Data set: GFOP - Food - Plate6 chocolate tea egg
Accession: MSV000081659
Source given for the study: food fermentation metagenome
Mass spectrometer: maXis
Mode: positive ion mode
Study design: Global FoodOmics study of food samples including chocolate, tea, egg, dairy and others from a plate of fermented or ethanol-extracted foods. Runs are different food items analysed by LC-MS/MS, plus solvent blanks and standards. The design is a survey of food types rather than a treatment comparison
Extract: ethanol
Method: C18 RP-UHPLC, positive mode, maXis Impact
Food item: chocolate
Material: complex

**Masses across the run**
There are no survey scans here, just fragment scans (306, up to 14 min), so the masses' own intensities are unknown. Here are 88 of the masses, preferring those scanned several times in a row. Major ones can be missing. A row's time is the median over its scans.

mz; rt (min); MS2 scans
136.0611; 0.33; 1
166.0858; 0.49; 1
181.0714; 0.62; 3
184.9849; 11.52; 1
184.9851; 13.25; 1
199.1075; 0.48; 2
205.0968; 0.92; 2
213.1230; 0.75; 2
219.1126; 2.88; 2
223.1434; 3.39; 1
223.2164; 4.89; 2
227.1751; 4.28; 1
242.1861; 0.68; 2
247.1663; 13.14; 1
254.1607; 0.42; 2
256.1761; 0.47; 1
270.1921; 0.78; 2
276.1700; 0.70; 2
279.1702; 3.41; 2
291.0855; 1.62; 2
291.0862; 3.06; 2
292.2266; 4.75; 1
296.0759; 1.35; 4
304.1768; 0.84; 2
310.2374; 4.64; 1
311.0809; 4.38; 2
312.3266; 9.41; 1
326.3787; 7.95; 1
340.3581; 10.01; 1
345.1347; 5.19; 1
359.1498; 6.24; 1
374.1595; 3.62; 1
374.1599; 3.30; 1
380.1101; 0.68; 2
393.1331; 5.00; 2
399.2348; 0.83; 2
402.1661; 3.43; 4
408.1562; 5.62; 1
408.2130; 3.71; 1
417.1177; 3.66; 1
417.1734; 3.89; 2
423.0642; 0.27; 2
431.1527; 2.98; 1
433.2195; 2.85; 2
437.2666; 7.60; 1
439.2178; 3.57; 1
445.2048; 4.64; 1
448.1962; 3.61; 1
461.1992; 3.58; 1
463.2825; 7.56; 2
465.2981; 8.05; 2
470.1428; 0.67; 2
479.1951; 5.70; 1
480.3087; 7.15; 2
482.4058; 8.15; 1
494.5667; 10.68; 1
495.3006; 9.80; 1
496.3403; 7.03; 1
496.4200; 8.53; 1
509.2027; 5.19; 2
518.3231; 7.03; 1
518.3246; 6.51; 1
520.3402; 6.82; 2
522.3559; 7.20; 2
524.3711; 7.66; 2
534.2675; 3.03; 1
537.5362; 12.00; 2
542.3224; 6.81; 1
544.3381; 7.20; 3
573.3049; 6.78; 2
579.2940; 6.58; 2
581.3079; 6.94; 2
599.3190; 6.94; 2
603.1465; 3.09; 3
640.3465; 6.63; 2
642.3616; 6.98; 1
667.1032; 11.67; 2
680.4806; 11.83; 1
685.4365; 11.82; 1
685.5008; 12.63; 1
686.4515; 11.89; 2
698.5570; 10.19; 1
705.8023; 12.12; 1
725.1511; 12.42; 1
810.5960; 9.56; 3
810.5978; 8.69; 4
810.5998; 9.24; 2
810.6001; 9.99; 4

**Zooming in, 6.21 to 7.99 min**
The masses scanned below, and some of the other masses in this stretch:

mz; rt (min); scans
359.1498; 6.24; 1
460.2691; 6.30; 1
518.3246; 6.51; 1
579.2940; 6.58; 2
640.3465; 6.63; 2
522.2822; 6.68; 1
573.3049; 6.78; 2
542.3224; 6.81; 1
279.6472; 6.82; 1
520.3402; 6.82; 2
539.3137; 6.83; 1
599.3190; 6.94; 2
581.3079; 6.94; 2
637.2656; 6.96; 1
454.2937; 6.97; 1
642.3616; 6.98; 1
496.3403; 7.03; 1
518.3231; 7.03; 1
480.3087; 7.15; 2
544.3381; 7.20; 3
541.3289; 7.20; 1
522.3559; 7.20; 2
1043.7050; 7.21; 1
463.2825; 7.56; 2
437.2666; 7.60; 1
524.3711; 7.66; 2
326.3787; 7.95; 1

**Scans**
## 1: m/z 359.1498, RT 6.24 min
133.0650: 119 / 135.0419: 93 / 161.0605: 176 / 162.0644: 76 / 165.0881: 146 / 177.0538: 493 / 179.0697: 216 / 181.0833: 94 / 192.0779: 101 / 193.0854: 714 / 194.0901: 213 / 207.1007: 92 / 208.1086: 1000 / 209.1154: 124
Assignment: C20H23O6+; most likely C20H22O6 as [M+H]+. No structure assigned.
Fragment ions:
133.0650 C9H9O+
177.0538 C10H9O3+ (loss of C10H14O3)
179.0697 C10H11O3+ (loss of C10H12O3)
192.0779 C11H12O3+•
193.0854 C11H13O3+ (loss of C9H10O3)
207.1007 C12H15O3+ (loss of C8H8O3)
208.1086 C12H16O3+•
209.1154 C12H17O3+ (loss of C8H6O3)
Chance of each structure for C20H22O6 [M+H]+:
COc1cc(C2Oc3cc(C(C)=O)ccc3OC2C)cc(OC)c1OC (in silico) (15%)
something else (85%)

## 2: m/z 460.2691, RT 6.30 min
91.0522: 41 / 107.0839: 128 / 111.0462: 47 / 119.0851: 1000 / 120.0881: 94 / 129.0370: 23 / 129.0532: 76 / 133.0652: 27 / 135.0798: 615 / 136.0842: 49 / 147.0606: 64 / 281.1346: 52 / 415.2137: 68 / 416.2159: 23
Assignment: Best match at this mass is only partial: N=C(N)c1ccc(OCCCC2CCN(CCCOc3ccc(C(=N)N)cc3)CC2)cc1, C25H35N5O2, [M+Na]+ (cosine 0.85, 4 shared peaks). No confident formula. By mass alone: 119.0851 C9H11+.

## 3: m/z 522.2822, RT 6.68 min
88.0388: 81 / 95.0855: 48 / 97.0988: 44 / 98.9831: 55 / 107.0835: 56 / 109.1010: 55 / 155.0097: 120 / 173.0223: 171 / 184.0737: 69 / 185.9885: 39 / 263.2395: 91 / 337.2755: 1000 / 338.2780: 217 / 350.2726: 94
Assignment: Composition C24H45NO9P+; not identified further.

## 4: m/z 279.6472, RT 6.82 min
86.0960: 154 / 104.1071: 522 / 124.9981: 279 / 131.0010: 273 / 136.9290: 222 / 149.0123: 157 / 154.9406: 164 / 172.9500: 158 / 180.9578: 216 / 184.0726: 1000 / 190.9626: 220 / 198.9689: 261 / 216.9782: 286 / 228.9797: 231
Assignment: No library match. No confident formula.

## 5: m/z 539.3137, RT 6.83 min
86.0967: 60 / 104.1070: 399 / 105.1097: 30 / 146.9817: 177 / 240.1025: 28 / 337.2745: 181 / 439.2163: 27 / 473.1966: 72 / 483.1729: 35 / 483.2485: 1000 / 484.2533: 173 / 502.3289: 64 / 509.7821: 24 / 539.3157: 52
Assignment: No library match. No confident formula. Neutral losses: C4H8 to 483.2485. By mass alone: 104.1070 C5H14NO+, 86.0967 C5H12N+. Often a marker: 104.1070 (choline); isomers are possible.

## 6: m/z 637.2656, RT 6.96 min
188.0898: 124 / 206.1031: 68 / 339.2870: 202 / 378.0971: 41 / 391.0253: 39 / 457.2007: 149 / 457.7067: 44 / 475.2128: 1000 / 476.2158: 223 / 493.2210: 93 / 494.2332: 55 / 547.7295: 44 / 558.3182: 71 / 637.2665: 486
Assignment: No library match. No confident formula. Neutral losses: C6H10O5 to 475.2128, C6H12O6 to 457.2007.

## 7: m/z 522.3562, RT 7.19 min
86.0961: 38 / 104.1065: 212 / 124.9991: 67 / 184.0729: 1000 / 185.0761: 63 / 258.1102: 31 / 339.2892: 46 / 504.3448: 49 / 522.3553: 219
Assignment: Fragments are those of a lysophosphatidylcholine. Mass fits LPC 18:1, C26H52NO7P, as [M+H]+.
Fragment ions:
104.1065 C5H14NO+
124.9991 C2H6O4P+
184.0729 C5H15NO4P+
339.2892 C21H39O3+ (loss of C5H14NO4P)
504.3448 C26H51NO6P+ (loss of H2O)
522.3553 precursor

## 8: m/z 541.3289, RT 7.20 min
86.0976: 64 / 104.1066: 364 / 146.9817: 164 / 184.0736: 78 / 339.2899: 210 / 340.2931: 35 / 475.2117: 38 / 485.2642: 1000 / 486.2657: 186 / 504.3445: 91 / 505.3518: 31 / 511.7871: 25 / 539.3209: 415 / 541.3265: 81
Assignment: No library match. No confident formula. Neutral losses: C4H8 to 485.2642. By mass alone: 104.1066 C5H14NO+. Often a marker: 104.1066 (choline); isomers are possible.

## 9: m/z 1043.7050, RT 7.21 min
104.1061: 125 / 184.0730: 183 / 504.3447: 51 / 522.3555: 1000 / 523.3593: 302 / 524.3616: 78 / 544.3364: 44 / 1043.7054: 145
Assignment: Comes out with scan 7, and the two masses fit one molecule, C26H52NO7P, as [M+H]+ there and [2M+H]+ here. That would make the ion C52H105N2O14P2+.

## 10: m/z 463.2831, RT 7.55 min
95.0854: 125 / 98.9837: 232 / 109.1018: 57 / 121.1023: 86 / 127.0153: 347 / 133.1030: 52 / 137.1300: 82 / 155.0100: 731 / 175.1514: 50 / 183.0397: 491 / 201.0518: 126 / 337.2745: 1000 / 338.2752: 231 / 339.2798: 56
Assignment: Tentatively CCCCCC=CCC=CCCCCCCCC(=O)OCC(O)COP(=O)(O)OCC or a related isomer (C23H43O7P, [M+H]+). Class: Glycerophospholipids.
Fragment ions:
95.0854 C7H11+
98.9837 H4O4P+
109.1018 C8H13+
127.0153 C2H8O4P+
155.0100 C3H8O5P+
183.0397 C5H12O5P+
201.0518 C5H14O6P+
337.2745 C21H37O3+ (loss of C2H7O4P)
Chance of each structure for C23H43O7P [M+H]+:
CCCCCC=CCC=CCCCCCCCC(=O)OCC(O)COP(=O)(O)OCC (41%)
CCCCCC=CCC=CCCCCCCCC(=O)OC(CO)COP(=O)(O)OCC (in silico) (5%)
something else (54%)

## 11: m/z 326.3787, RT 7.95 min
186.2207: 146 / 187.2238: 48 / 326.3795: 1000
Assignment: [M]+ of C22H48N: Didecyl-dimethylammonium, CCCCCCCCCC[N+](C)(C)CCCCCCCCCC, or an isomer much like it. Class: Organonitrogen compounds.
Fragment ions:
186.2207 C12H28N+ (loss of C10H20)
326.3795 precursor

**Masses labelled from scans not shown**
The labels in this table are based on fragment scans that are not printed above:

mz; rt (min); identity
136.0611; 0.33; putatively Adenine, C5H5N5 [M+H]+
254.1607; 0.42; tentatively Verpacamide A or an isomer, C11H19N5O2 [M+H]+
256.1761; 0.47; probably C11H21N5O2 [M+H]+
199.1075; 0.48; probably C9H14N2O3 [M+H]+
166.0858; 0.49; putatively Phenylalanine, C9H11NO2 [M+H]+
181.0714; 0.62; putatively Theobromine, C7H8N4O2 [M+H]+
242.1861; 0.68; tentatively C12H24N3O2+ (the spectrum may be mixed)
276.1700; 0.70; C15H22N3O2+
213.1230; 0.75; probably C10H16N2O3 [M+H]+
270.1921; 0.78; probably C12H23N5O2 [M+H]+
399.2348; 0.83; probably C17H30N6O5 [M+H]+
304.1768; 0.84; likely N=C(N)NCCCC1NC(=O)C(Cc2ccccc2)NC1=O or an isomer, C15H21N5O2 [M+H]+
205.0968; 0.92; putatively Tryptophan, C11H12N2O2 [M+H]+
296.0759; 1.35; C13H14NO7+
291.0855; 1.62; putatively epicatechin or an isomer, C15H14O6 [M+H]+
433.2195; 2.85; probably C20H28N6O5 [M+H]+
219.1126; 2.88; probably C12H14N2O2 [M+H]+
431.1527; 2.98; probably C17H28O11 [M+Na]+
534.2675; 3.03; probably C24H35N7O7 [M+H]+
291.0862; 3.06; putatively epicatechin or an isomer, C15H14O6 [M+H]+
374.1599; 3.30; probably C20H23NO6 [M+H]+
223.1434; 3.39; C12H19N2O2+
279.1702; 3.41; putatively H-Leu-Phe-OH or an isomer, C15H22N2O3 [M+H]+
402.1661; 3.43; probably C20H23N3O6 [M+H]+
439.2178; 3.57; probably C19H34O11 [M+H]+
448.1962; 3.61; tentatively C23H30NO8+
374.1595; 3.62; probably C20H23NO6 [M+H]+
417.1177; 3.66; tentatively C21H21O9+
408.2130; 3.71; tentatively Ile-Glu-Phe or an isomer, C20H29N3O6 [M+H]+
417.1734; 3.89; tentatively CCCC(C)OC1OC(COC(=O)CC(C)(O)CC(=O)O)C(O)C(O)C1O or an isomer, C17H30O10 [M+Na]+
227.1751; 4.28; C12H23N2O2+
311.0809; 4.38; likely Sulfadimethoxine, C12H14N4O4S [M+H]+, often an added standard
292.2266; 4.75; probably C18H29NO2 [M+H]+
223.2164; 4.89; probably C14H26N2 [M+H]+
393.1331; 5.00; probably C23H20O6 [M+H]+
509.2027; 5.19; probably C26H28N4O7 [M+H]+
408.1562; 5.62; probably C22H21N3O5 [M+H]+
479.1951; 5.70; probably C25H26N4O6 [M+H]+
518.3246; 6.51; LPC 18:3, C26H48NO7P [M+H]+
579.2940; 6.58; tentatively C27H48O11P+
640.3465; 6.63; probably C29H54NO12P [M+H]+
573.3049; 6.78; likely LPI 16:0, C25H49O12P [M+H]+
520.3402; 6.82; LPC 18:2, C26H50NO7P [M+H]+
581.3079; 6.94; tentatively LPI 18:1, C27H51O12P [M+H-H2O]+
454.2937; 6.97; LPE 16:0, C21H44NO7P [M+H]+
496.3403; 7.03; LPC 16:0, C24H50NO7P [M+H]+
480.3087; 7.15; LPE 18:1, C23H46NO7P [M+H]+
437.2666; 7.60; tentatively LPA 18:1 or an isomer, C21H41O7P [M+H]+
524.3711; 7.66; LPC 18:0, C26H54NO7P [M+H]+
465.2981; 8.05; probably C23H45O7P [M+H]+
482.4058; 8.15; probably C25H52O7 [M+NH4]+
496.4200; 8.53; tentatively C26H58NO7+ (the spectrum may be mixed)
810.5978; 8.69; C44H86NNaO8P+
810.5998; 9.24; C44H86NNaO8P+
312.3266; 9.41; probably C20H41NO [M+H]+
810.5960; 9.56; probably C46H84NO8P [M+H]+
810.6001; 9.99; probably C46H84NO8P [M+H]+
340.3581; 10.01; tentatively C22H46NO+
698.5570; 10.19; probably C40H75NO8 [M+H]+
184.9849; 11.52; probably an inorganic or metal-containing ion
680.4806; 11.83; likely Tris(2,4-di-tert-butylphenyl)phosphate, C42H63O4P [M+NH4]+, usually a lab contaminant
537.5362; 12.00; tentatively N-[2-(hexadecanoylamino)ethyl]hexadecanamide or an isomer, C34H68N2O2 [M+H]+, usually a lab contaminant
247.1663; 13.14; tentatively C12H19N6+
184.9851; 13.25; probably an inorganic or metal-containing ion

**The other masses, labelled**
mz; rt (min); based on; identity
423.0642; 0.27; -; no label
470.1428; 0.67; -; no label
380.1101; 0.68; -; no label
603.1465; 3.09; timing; probably [2M+Na]+ of the molecule that gives 291.0862 (putatively epicatechin or an isomer)
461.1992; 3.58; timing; probably [M+Na]+ of the molecule that gives 439.2178 (C19H34O11)
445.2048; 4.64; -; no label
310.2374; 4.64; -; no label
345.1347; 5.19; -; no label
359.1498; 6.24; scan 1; probably C20H22O6 [M+H]+
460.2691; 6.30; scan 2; no label
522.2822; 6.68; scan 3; probably C24H45NO9P+
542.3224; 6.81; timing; probably [M+Na]+ of the molecule that gives 520.3402 (LPC 18:2)
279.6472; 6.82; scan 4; no label
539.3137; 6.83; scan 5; no label
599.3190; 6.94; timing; probably [M+H]+ of the molecule that gives 581.3079 (tentatively LPI 18:1)
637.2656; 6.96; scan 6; no label
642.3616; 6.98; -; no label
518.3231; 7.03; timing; probably [M+Na]+ of the molecule that gives 496.3403 (LPC 16:0)
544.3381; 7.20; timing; probably [M+Na]+ of the molecule that gives 522.3559 (LPC 18:1)
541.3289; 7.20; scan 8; no label
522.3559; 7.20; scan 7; LPC 18:1, C26H52NO7P [M+H]+
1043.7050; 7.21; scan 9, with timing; probably [2M+H]+ of the molecule that gives 522.3559 (LPC 18:1)
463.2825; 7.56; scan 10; tentatively CCCCCC=CCC=CCCCCCCCC(=O)OCC(O)COP(=O)(O)OCC or an isomer, C23H43O7P [M+H]+
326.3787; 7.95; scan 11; Didecyl-dimethylammonium or an isomer, C22H48N [M]+, usually a lab contaminant
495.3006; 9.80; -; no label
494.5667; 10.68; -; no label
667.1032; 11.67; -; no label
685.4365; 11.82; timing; probably [M+Na]+ of the molecule that gives 680.4806 (likely Tris(2,4-di-tert-butylphenyl)phosphate), usually a lab contaminant
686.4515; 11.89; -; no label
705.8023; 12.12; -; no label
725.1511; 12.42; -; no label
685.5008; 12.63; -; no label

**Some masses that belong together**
- At 3.06 min, 2 masses probably come from one molecule, putatively epicatechin or an isomer (C15H14O6): 291.0862 [M+H]+ and 603.1465 [2M+Na]+.
- At 3.57 min, 2 masses probably come from one molecule, C19H34O11: 439.2178 [M+H]+ and 461.1992 [M+Na]+.
- At 6.82 min, 2 masses probably come from one molecule, LPC 18:2 (C26H50NO7P): 520.3402 [M+H]+ and 542.3224 [M+Na]+.
- At 6.94 min, 2 masses probably come from one molecule, tentatively LPI 18:1 (C27H51O12P): 581.3079 [M+H-H2O]+ and 599.3190 [M+H]+.
- At 7.03 min, 2 masses probably come from one molecule, LPC 16:0 (C24H50NO7P): 496.3403 [M+H]+ and 518.3231 [M+Na]+.
- At 7.20 min, 3 masses probably come from one molecule, LPC 18:1 (C26H52NO7P): 522.3559 [M+H]+, 544.3381 [M+Na]+ and 1043.7050 [2M+H]+.
- At 11.83 min, 2 masses probably come from one molecule, likely Tris(2,4-di-tert-butylphenyl)phosphate (C42H63O4P), usually a lab contaminant: 680.4806 [M+NH4]+ and 685.4365 [M+Na]+.